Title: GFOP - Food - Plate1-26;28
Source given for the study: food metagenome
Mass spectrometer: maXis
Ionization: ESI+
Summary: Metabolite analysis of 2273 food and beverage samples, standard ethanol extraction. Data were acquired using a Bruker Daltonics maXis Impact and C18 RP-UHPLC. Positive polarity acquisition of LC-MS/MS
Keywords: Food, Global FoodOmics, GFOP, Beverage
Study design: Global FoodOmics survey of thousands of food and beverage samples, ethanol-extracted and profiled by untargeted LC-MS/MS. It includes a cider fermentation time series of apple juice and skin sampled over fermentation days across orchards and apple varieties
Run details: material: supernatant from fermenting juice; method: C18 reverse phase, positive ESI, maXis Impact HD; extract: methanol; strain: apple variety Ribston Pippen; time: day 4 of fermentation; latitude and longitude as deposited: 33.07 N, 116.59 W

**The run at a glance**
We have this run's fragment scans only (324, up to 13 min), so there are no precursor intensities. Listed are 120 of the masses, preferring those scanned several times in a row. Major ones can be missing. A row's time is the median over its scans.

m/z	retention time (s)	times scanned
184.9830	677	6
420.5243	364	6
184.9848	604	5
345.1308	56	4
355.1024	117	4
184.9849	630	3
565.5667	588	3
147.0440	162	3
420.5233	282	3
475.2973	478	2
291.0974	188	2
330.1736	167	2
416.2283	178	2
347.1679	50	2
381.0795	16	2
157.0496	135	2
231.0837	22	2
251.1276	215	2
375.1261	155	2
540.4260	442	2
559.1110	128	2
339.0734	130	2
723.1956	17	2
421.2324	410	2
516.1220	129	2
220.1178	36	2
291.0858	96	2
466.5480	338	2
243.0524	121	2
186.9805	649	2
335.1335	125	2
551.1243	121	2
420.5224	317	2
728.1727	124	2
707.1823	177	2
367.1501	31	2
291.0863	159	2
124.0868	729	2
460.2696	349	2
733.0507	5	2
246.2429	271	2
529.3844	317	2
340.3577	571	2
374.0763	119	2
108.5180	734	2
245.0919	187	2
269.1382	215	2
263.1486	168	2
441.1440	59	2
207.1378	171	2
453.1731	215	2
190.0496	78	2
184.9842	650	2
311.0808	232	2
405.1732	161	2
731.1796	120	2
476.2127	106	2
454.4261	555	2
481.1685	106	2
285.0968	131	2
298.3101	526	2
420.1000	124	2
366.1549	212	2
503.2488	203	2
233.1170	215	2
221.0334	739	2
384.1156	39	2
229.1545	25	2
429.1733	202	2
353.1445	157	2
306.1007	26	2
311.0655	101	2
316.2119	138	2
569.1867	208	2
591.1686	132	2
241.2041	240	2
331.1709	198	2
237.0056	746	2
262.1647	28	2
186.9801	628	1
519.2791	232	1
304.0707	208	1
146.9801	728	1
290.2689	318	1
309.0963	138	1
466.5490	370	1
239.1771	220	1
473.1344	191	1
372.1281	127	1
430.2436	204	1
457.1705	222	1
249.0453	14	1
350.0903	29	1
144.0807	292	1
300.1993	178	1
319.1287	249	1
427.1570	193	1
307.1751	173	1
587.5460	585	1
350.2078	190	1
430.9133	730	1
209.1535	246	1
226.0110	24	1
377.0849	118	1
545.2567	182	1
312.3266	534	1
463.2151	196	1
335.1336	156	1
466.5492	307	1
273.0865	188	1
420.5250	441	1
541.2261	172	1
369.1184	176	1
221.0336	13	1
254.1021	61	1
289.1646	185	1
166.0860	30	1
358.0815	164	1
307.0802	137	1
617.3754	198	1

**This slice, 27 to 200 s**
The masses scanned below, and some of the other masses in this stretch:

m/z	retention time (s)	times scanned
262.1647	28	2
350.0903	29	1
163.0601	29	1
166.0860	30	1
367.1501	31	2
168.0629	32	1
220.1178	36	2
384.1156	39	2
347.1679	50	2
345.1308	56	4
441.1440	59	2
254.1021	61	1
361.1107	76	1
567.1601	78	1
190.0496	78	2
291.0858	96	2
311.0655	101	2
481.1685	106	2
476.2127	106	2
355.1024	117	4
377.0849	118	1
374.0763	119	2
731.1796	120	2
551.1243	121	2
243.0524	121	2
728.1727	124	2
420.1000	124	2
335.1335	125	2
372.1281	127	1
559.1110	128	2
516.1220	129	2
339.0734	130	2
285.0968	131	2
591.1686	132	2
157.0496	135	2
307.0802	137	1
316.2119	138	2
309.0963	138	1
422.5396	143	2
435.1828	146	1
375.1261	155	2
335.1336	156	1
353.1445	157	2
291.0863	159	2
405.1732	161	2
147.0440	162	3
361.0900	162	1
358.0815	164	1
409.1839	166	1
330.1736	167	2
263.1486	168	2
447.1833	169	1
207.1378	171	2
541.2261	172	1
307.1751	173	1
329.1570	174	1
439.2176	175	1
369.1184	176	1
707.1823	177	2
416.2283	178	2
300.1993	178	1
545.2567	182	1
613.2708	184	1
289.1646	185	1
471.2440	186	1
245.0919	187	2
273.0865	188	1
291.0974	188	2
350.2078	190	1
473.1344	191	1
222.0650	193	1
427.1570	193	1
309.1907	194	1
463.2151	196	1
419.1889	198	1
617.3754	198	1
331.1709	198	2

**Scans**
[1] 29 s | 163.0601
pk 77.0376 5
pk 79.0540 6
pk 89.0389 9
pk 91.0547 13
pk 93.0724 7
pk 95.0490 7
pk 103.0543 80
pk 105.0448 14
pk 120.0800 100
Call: Fragments with one fitting formula: 105.0448 C6H5N2+, 95.0490 C6H7O+, 91.0547 C7H7+. No formula scored well. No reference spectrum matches.

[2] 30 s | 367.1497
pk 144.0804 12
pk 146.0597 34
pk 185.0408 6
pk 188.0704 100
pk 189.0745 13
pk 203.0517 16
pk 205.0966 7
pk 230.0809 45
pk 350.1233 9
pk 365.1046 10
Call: Ion C17H23N2O7+, likely [M+H]+ of C17H22N2O7; structure open. Estimated probability 0.96.
Peak formulas, by exact mass:
- 350.1233 C17H20NO7+
- 230.0809 C13H12NO3+
- 205.0966 C11H13N2O2+
- 188.0704 C11H10NO2+
- 185.0408 C3H9N2O7+
- 146.0597 C9H8NO+
- 144.0804 C10H10N+
Structure candidates for C17H22N2O7 [M+H]+, most likely first:
- Tryptophan 2-C-mannoside, NC(Cc1c(C2OC(CO)C(O)C(O)C2O)[nH]c2ccccc12)C(=O)O 0.29
- 1-beta-D-Glucopyranosyl-L-tryptophan, NC(Cc1cn(C2OC(CO)C(O)C(O)C2O)c2ccccc12)C(=O)O 0.09
- NC(Cc1c[nH]c2ccccc12)C(=O)OC1C(O)OC(CO)C(O)C1O 0.04
- not listed 0.58

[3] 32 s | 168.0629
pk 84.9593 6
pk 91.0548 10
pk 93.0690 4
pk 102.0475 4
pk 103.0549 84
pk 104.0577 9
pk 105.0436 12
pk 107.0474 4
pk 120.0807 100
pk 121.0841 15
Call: Ion formula C6H11NNaO3+; adduct and structure open. This ion alone may not settle the call. Much of the strong signal is not assigned to this ion.

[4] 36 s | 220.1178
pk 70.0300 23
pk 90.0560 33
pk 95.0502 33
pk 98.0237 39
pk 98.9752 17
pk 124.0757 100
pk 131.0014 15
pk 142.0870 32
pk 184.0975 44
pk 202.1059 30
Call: Tentatively pantothenic acid, CC(C)(CO)C(O)C(=O)NCCC(=O)O (C9H17NO5, [M+H]+). This scan alone may not settle the call. Estimated probability 0.61.
Peak formulas, by exact mass:
- 184.0975 C9H14NO3+
- 142.0870 C7H12NO2+
- 124.0757 C7H10NO+
- 98.0237 C4H4NO2+
Structure candidates for C9H17NO5 [M+H]+, most likely first:
- pantothenic acid, CC(C)(CO)C(O)C(=O)NCCC(=O)O 0.61
- 3-[(3,5-dihydroxy-3-methylpentanoyl)amino]propanoic acid, CC(O)(CCO)CC(=O)NCCC(=O)O 0.08
- 3-[(2,4-dihydroxy-4-methylpentanoyl)amino]propanoic acid, CC(C)(O)CC(O)C(=O)NCCC(=O)O 0.04
- 3-[(2,5-dihydroxy-4-methylpentanoyl)amino]propanoic acid, CC(CO)CC(O)C(=O)NCCC(=O)O 0.04
- not listed 0.23

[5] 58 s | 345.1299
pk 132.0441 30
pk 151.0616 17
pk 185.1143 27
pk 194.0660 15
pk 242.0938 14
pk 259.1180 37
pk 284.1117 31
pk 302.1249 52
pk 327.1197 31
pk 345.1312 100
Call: Neutral losses: H2O to 327.1197, HNCO to 302.1249. Fragments with one fitting formula: 151.0616 C6H7N4O+. No formula scored well. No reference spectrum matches.

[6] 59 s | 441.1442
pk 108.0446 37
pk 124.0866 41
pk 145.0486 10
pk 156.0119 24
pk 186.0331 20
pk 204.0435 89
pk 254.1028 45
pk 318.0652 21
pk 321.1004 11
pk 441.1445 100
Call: Likely Cc1cc(C)nc(NS(=O)(=O)c2ccc(NC3OC(CO)C(O)C(O)C3O)cc2)n1 (C18H24N4O7S, [M+H]+). Estimated probability 0.76. Class: Benzene and substituted derivatives.
Peak formulas, by exact mass:
- 441.1445 C18H25N4O7S+ precursor
- 321.1004 C13H21O7S+
- 318.0652 C12H16NO7S+ (piece *S(=O)(=O)c1ccc(NC2OC(CO)C(O)C(O)C2O)cc1)
- 254.1028 C12H16NO5+ (piece *c1ccc(NC2OC(CO)C(O)C(O)C2O)cc1)
- 156.0119 C6H6NO2S+
- 124.0866 C6H10N3+ (piece *Nc1nc(C)cc(C)n1)
- 108.0446 C6H6NO+
Structure candidates for C18H24N4O7S [M+H]+, most likely first:
- Cc1cc(C)nc(NS(=O)(=O)c2ccc(NC3OC(CO)C(O)C(O)C3O)cc2)n1 0.76
- not listed 0.24

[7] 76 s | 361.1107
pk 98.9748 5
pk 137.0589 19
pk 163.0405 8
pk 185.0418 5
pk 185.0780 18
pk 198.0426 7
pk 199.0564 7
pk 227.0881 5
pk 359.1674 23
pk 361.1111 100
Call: Ion formula probably C13H22NaO10+. This ion alone may not settle the call.

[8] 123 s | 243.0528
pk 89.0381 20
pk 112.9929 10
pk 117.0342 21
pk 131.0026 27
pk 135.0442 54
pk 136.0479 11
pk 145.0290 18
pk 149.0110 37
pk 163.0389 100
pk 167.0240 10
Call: Probably not a sample metabolite as such: calcium adduct ion, CaC7H13N3O4+. Estimated probability 0.68.

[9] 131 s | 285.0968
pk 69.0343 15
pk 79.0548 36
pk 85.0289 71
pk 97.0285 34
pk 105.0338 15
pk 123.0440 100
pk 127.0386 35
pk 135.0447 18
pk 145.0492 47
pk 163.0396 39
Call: [M+H]+ of C13H16O7; probably Benzoyl-beta-D-glucoside, O=C(OC1OC(CO)C(O)C(O)C1O)c1ccccc1 or a near isomer. Estimated probability 0.73. Class: Organooxygen compounds.
Peak formulas, by exact mass:
- 163.0396 C9H7O3+
- 145.0492 C6H9O4+
- 135.0447 C8H7O2+
- 127.0386 C6H7O3+
- 123.0440 C7H7O2+
- 105.0338 C7H5O+
- 97.0285 C5H5O2+
- 85.0289 C4H5O2+
- 79.0548 C6H7+
- 69.0343 C4H5O+

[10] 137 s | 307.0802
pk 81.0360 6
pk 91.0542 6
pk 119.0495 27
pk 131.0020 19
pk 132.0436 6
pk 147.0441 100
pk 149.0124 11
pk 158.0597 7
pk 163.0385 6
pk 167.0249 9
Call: Fragments with one fitting formula: 158.0597 C10H8NO+, 91.0542 C7H7+. No formula scored well. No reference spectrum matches.

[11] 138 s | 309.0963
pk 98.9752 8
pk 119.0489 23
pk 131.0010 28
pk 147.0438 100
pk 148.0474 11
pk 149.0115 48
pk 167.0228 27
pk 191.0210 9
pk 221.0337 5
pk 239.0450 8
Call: Ion formula probably C15H17O7+. Estimated probability 0.78. Class: Cinnamic acids and derivatives.
Peak formulas, by exact mass:
- 147.0438 C9H7O2+
- 119.0489 C8H7O+

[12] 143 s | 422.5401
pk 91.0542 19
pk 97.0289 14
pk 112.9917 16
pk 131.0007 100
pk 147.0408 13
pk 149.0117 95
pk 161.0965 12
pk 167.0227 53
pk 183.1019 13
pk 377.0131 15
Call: Fragments with one fitting formula: 97.0289 C5H5O2+, 91.0542 C7H7+. Commonly read as 91.0542 (benzyl or tropylium), though other structures fit. No formula scored well. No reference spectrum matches.

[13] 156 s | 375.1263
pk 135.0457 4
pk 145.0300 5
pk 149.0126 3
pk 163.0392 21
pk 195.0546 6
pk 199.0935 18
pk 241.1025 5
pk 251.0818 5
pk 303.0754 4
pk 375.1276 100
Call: Ion C14H24NaO10+, likely [M+Na]+ of C14H24O10; structure open.

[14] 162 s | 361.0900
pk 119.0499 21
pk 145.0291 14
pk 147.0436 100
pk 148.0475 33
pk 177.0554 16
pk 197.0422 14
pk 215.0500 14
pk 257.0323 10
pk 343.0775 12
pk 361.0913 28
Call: Likely O=C(C=Cc1ccc(O)cc1)OC1CC(O)(C(=O)O)CC(O)C1O (C16H18O8, [M+Na]+). Estimated probability 0.71.
Peak formulas, by exact mass:
- 361.0913 C16H18NaO8+ precursor
- 197.0422 C7H10NaO5+
- 177.0554 C10H9O3+
- 147.0436 C9H7O2+ coumaroyl acylium
- 145.0291 C9H5O2+
- 119.0499 C8H7O+ (piece *C=Cc1ccc(O)cc1)
Structure candidates for C16H18O8 [M+Na]+, most likely first:
- O=C(C=Cc1ccc(O)cc1)OC1CC(O)(C(=O)O)CC(O)C1O 0.71
- 4-P-Coumaroylquinic acid, O=C(C=Cc1ccc(O)cc1)OC1C(O)CC(O)(C(=O)O)CC1O 0.04
- not listed 0.25

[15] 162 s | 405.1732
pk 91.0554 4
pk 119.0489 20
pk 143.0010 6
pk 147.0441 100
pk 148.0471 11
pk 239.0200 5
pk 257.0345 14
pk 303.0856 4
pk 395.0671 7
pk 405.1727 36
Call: Ion formula probably C16H30NaO10+. Estimated probability 0.58.
Peak formulas, by exact mass:
- 405.1727 C16H30NaO10+ precursor
- 147.0441 C9H7O2+
- 119.0489 C8H7O+

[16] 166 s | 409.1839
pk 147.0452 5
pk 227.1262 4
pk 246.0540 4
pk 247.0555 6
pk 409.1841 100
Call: Ion formula probably C19H30NaO8+. This ion alone may not settle the call.

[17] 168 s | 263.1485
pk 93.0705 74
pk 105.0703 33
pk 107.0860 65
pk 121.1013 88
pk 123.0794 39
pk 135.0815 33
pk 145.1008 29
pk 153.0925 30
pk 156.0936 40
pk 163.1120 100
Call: Fragments with one fitting formula: 163.1120 C11H15O+, 121.1013 C9H13+, 107.0860 C8H11+, 105.0703 C8H9+. No formula scored well. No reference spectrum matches.

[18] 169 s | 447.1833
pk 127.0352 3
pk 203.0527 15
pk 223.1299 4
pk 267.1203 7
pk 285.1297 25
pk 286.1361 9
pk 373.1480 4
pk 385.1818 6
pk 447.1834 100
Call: Ion C18H32NaO11+, likely [M+Na]+ of C18H32O11; structure open.

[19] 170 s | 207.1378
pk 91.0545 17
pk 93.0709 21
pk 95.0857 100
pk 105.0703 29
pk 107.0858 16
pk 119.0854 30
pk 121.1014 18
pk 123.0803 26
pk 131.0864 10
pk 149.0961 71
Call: Ion C13H19O2+, likely [M+H]+ of C13H18O2; structure open. Estimated probability 0.82.
Peak formulas, by exact mass:
- 149.0961 C10H13O+
- 131.0864 C10H11+
- 123.0803 C8H11O+
- 121.1014 C9H13+
- 119.0854 C9H11+
- 107.0858 C8H11+
- 105.0703 C8H9+
- 95.0857 C7H11+
- 91.0545 C7H7+
Structure candidates for C13H18O2 [M+H]+, most likely first:
- 4-Oxo-b-ionone, CC(=O)C=CC1=C(C)C(=O)CCC1(C)C 0.06
- 3,5,5-trimethyl-4-[(E)-3-oxobut-1-enyl]cyclohex-3-en-1-one, CC(=O)C=CC1=C(C)CC(=O)CC1(C)C 0.04
- not listed 0.90

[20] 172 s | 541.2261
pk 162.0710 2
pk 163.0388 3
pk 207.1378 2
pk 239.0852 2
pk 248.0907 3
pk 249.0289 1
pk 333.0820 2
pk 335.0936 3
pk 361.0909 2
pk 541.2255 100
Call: Ion formula C24H38NaO12+; adduct and structure open. This scan alone may not settle the call.

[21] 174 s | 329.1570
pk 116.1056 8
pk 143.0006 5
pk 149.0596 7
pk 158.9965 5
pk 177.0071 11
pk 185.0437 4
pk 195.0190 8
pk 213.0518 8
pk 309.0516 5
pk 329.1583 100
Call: Ion formula C14H26NaO7+; adduct and structure open. This ion alone may not settle the call.

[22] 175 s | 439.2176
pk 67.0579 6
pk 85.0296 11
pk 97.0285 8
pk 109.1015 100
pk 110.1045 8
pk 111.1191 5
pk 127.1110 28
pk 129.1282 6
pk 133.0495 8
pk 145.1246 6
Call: Fragments with one fitting formula: 133.0495 C5H9O4+, 109.1015 C8H13+, 97.0285 C5H5O2+. No formula scored well. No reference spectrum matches.

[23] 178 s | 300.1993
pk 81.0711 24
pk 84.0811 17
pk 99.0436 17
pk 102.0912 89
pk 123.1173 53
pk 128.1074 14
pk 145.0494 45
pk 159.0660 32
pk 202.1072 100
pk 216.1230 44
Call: Probably not a sample metabolite as such: magnesium adduct ion, MgC12H31NO4Na+. Estimated probability 0.56.

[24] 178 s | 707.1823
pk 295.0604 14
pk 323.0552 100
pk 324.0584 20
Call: Ion formula probably C32H35O18+. Estimated probability 0.80.
Peak formulas, by exact mass:
- 323.0552 C18H11O6+
- 295.0604 C17H11O5+

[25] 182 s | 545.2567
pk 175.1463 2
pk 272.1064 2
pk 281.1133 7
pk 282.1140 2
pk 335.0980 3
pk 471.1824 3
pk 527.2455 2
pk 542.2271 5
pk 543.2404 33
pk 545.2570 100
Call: Ion formula probably C24H42NaO12+.

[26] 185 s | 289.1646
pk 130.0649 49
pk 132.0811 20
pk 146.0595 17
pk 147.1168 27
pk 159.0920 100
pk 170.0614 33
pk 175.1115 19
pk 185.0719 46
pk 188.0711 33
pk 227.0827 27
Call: Fragments with one fitting formula: 159.0920 C10H11N2+, 132.0811 C9H10N+, 130.0649 C9H8N+. Commonly read as 159.0920 (tryptophan immonium), 130.0649 (indole methylene), though other structures fit. No formula scored well. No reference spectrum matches.

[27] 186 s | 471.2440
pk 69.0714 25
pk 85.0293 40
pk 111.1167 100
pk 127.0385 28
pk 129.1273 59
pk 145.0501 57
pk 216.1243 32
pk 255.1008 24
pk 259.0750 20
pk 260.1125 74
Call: [M+H]+ of C20H38O12; a weak lead is CC(C)CCC(O)CCOC1OC(CO)C(O)C(O)C1OC1OC(CO)C(O)C(O)C1O or something close to it. Estimated probability 0.67. Class: Fatty Acyls.
Peak formulas, by exact mass:
- 255.1008 C16H15O3+
- 145.0501 C6H9O4+
- 129.1273 C8H17O+
- 127.0385 C6H7O3+
- 111.1167 C8H15+
- 85.0293 C4H5O2+

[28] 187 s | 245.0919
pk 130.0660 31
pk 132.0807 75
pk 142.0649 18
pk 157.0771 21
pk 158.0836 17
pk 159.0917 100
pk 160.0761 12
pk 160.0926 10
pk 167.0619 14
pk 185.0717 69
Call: Ion C13H13N2O3+, likely [M+H]+ of C13H12N2O3; structure open. Estimated probability 0.70. Class: Indoles and derivatives.
Peak formulas, by exact mass:
- 185.0717 C11H9N2O+
- 160.0761 C10H10NO+
- 159.0917 C10H11N2+
- 158.0836 C10H10N2+•
- 142.0649 C10H8N+
- 132.0807 C9H10N+
- 130.0660 C9H8N+
Structure candidates for C13H12N2O3 [M+H]+, most likely first:
- O=C(O)CC(=O)NC=Cc1c[nH]c2ccccc12 (in silico) 0.05
- 4-(1H-indol-3-yl)-2-oxopyrrolidine-3-carboxylic acid, O=C(O)C1C(=O)NCC1c1c[nH]c2ccccc12 0.05
- not listed 0.90

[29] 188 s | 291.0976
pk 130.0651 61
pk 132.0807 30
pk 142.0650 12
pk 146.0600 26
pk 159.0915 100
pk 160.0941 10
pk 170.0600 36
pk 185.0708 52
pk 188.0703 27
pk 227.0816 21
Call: Tentatively Malonyltryptophan, O=C(O)CC(=O)NC(Cc1c[nH]c2ccccc12)C(=O)O (C14H14N2O5, [M+H]+). Estimated probability 0.67. Class: Carboxylic acids and derivatives.
Peak formulas, by exact mass:
- 227.0816 C13H11N2O2+
- 188.0703 C11H10NO2+
- 185.0708 C11H9N2O+
- 170.0600 C11H8NO+
- 159.0915 C10H11N2+
- 146.0600 C9H8NO+
- 142.0650 C10H8N+
- 132.0807 C9H10N+
- 130.0651 C9H8N+
Structure candidates for C14H14N2O5 [M+H]+, most likely first:
- Malonyltryptophan, O=C(O)CC(=O)NC(Cc1c[nH]c2ccccc12)C(=O)O 0.67
- not listed 0.33

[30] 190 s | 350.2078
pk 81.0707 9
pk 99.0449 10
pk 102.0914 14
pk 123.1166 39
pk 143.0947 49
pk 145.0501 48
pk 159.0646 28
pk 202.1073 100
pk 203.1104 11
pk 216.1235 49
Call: Ion C18H28N3O4+, likely [M+H]+ of C18H27N3O4; structure open. This scan alone may not settle the call. Estimated probability 0.77.
Peak formulas, by exact mass:
- 216.1235 C10H18NO4+
- 202.1073 C9H16NO4+
- 159.0646 C7H11O4+
- 145.0501 C6H9O4+
- 123.1166 C9H15+
- 102.0914 C5H12NO+
- 99.0449 C5H7O2+
- 81.0707 C6H9+

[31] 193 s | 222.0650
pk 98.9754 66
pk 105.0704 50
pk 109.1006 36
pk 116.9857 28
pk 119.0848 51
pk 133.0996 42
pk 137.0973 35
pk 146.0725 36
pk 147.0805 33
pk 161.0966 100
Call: No formula scored well. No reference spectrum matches.

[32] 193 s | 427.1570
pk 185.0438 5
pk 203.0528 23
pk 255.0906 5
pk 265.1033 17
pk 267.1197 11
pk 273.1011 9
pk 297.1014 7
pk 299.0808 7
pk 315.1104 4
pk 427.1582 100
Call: Ion C18H28NaO10+, likely [M+Na]+ of C18H28O10; structure open.

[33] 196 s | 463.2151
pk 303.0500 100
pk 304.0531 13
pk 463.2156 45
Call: Ion formula C19H36NaO11+; adduct and structure open. This scan alone may not settle the call. Much of the strong signal is not assigned to this ion.

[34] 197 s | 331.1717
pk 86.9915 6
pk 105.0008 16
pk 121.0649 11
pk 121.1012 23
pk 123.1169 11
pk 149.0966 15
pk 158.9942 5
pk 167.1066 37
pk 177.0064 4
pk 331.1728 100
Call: Ion formula probably C14H28NaO7+. This ion alone may not settle the call. Estimated probability 0.64.
Peak formulas, by exact mass:
- 331.1728 C14H28NaO7+ precursor
- 167.1066 C10H15O2+
- 149.0966 C10H13O+
- 123.1169 C9H15+
- 121.1012 C9H13+
- 121.0649 C8H9O+

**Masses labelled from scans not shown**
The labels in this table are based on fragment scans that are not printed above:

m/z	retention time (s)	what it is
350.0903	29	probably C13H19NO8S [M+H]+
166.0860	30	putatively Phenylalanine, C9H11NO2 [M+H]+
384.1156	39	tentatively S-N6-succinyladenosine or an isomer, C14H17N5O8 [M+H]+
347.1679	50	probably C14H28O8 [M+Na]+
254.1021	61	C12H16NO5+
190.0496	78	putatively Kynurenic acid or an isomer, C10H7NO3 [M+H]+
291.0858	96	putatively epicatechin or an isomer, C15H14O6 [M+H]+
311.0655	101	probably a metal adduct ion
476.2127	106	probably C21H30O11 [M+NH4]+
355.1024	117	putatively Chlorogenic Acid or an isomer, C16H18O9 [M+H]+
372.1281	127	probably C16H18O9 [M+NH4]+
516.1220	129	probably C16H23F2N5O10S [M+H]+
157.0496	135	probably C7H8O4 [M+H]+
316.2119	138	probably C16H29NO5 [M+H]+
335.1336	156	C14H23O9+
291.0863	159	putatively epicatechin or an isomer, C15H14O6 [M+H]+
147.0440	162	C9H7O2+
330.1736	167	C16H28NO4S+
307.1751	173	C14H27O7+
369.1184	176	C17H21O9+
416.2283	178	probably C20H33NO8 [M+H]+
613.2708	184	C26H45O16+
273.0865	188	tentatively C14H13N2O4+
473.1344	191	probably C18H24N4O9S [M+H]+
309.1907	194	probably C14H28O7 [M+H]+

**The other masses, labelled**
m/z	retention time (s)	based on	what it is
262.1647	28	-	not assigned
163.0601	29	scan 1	not assigned
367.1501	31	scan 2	probably C17H22N2O7 [M+H]+
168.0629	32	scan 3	probably C6H11NNaO3+ (the spectrum may be mixed)
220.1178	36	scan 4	tentatively pantothenic acid, C9H17NO5 [M+H]+
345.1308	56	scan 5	not assigned
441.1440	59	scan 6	likely Cc1cc(C)nc(NS(=O)(=O)c2ccc(NC3OC(CO)C(O)C(O)C3O)cc2)n1, C18H24N4O7S [M+H]+
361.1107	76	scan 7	tentatively C13H22NaO10+
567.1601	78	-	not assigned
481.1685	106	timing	probably [M+Na]+ of the molecule that gives 476.2127 (C21H30O11)
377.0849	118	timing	probably [M+Na]+ of the molecule that gives 355.1024 (putatively Chlorogenic Acid or an isomer)
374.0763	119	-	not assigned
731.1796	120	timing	probably [2M+Na]+ of the molecule that gives 355.1024 (putatively Chlorogenic Acid or an isomer)
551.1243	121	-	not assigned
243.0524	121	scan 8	probably a calcium adduct ion
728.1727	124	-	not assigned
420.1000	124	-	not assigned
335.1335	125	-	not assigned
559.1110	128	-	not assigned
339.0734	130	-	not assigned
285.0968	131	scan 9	likely Benzoyl-beta-D-glucoside or an isomer, C13H16O7 [M+H]+
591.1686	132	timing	probably [2M+Na]+ of the molecule that gives 285.0968 (likely Benzoyl-beta-D-glucoside or an isomer)
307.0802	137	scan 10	not assigned
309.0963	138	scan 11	tentatively C15H17O7+
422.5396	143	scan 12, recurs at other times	not assigned (perhaps background, or a peak's tail)
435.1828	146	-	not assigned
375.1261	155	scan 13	probably C14H24O10 [M+Na]+
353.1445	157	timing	probably [M+H]+ of the molecule that gives 375.1261 (C14H24O10)
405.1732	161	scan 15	tentatively C16H30NaO10+
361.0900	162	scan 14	likely O=C(C=Cc1ccc(O)cc1)OC1CC(O)(C(=O)O)CC(O)C1O, C16H18O8 [M+Na]+
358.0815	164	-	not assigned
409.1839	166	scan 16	tentatively C19H30NaO8+
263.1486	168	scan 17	not assigned
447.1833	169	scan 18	probably C18H32O11 [M+Na]+
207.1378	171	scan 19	probably C13H18O2 [M+H]+
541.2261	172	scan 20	probably C24H38NaO12+
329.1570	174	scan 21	probably C14H26NaO7+
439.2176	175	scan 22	not assigned
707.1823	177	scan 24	tentatively C32H35O18+
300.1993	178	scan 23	probably a magnesium adduct ion
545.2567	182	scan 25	tentatively C24H42NaO12+
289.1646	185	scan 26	not assigned
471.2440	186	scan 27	tentatively CC(C)CCC(O)CCOC1OC(CO)C(O)C(O)C1OC1OC(CO)C(O)C(O)C1O or an isomer, C20H38O12 [M+H]+
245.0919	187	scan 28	probably C13H12N2O3 [M+H]+
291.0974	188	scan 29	tentatively Malonyltryptophan, C14H14N2O5 [M+H]+
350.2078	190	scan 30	probably C18H27N3O4 [M+H]+
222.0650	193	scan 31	not assigned
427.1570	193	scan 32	probably C18H28O10 [M+Na]+
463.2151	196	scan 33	probably C19H36NaO11+ (the spectrum may be mixed)
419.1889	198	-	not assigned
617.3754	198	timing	probably [2M+H]+ of the molecule that gives 309.1907 (C14H28O7)
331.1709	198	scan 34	tentatively C14H28NaO7+

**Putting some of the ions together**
- At 106 s, 2 masses probably come from one molecule, C21H30O11: 476.2127 [M+NH4]+ and 481.1685 [M+Na]+.
- At 117 s, 3 masses probably come from one molecule, putatively Chlorogenic Acid or an isomer (C16H18O9): 355.1024 [M+H]+, 377.0849 [M+Na]+ and 731.1796 [2M+Na]+.
- At 131 s, 2 masses probably come from one molecule, likely Benzoyl-beta-D-glucoside or an isomer (C13H16O7): 285.0968 [M+H]+ and 591.1686 [2M+Na]+.
- At 155 s, 2 masses probably come from one molecule, C14H24O10: 375.1261 [M+Na]+ and 353.1445 [M+H]+.
- At 194 s, 2 masses probably come from one molecule, C14H28O7: 309.1907 [M+H]+ and 617.3754 [2M+H]+.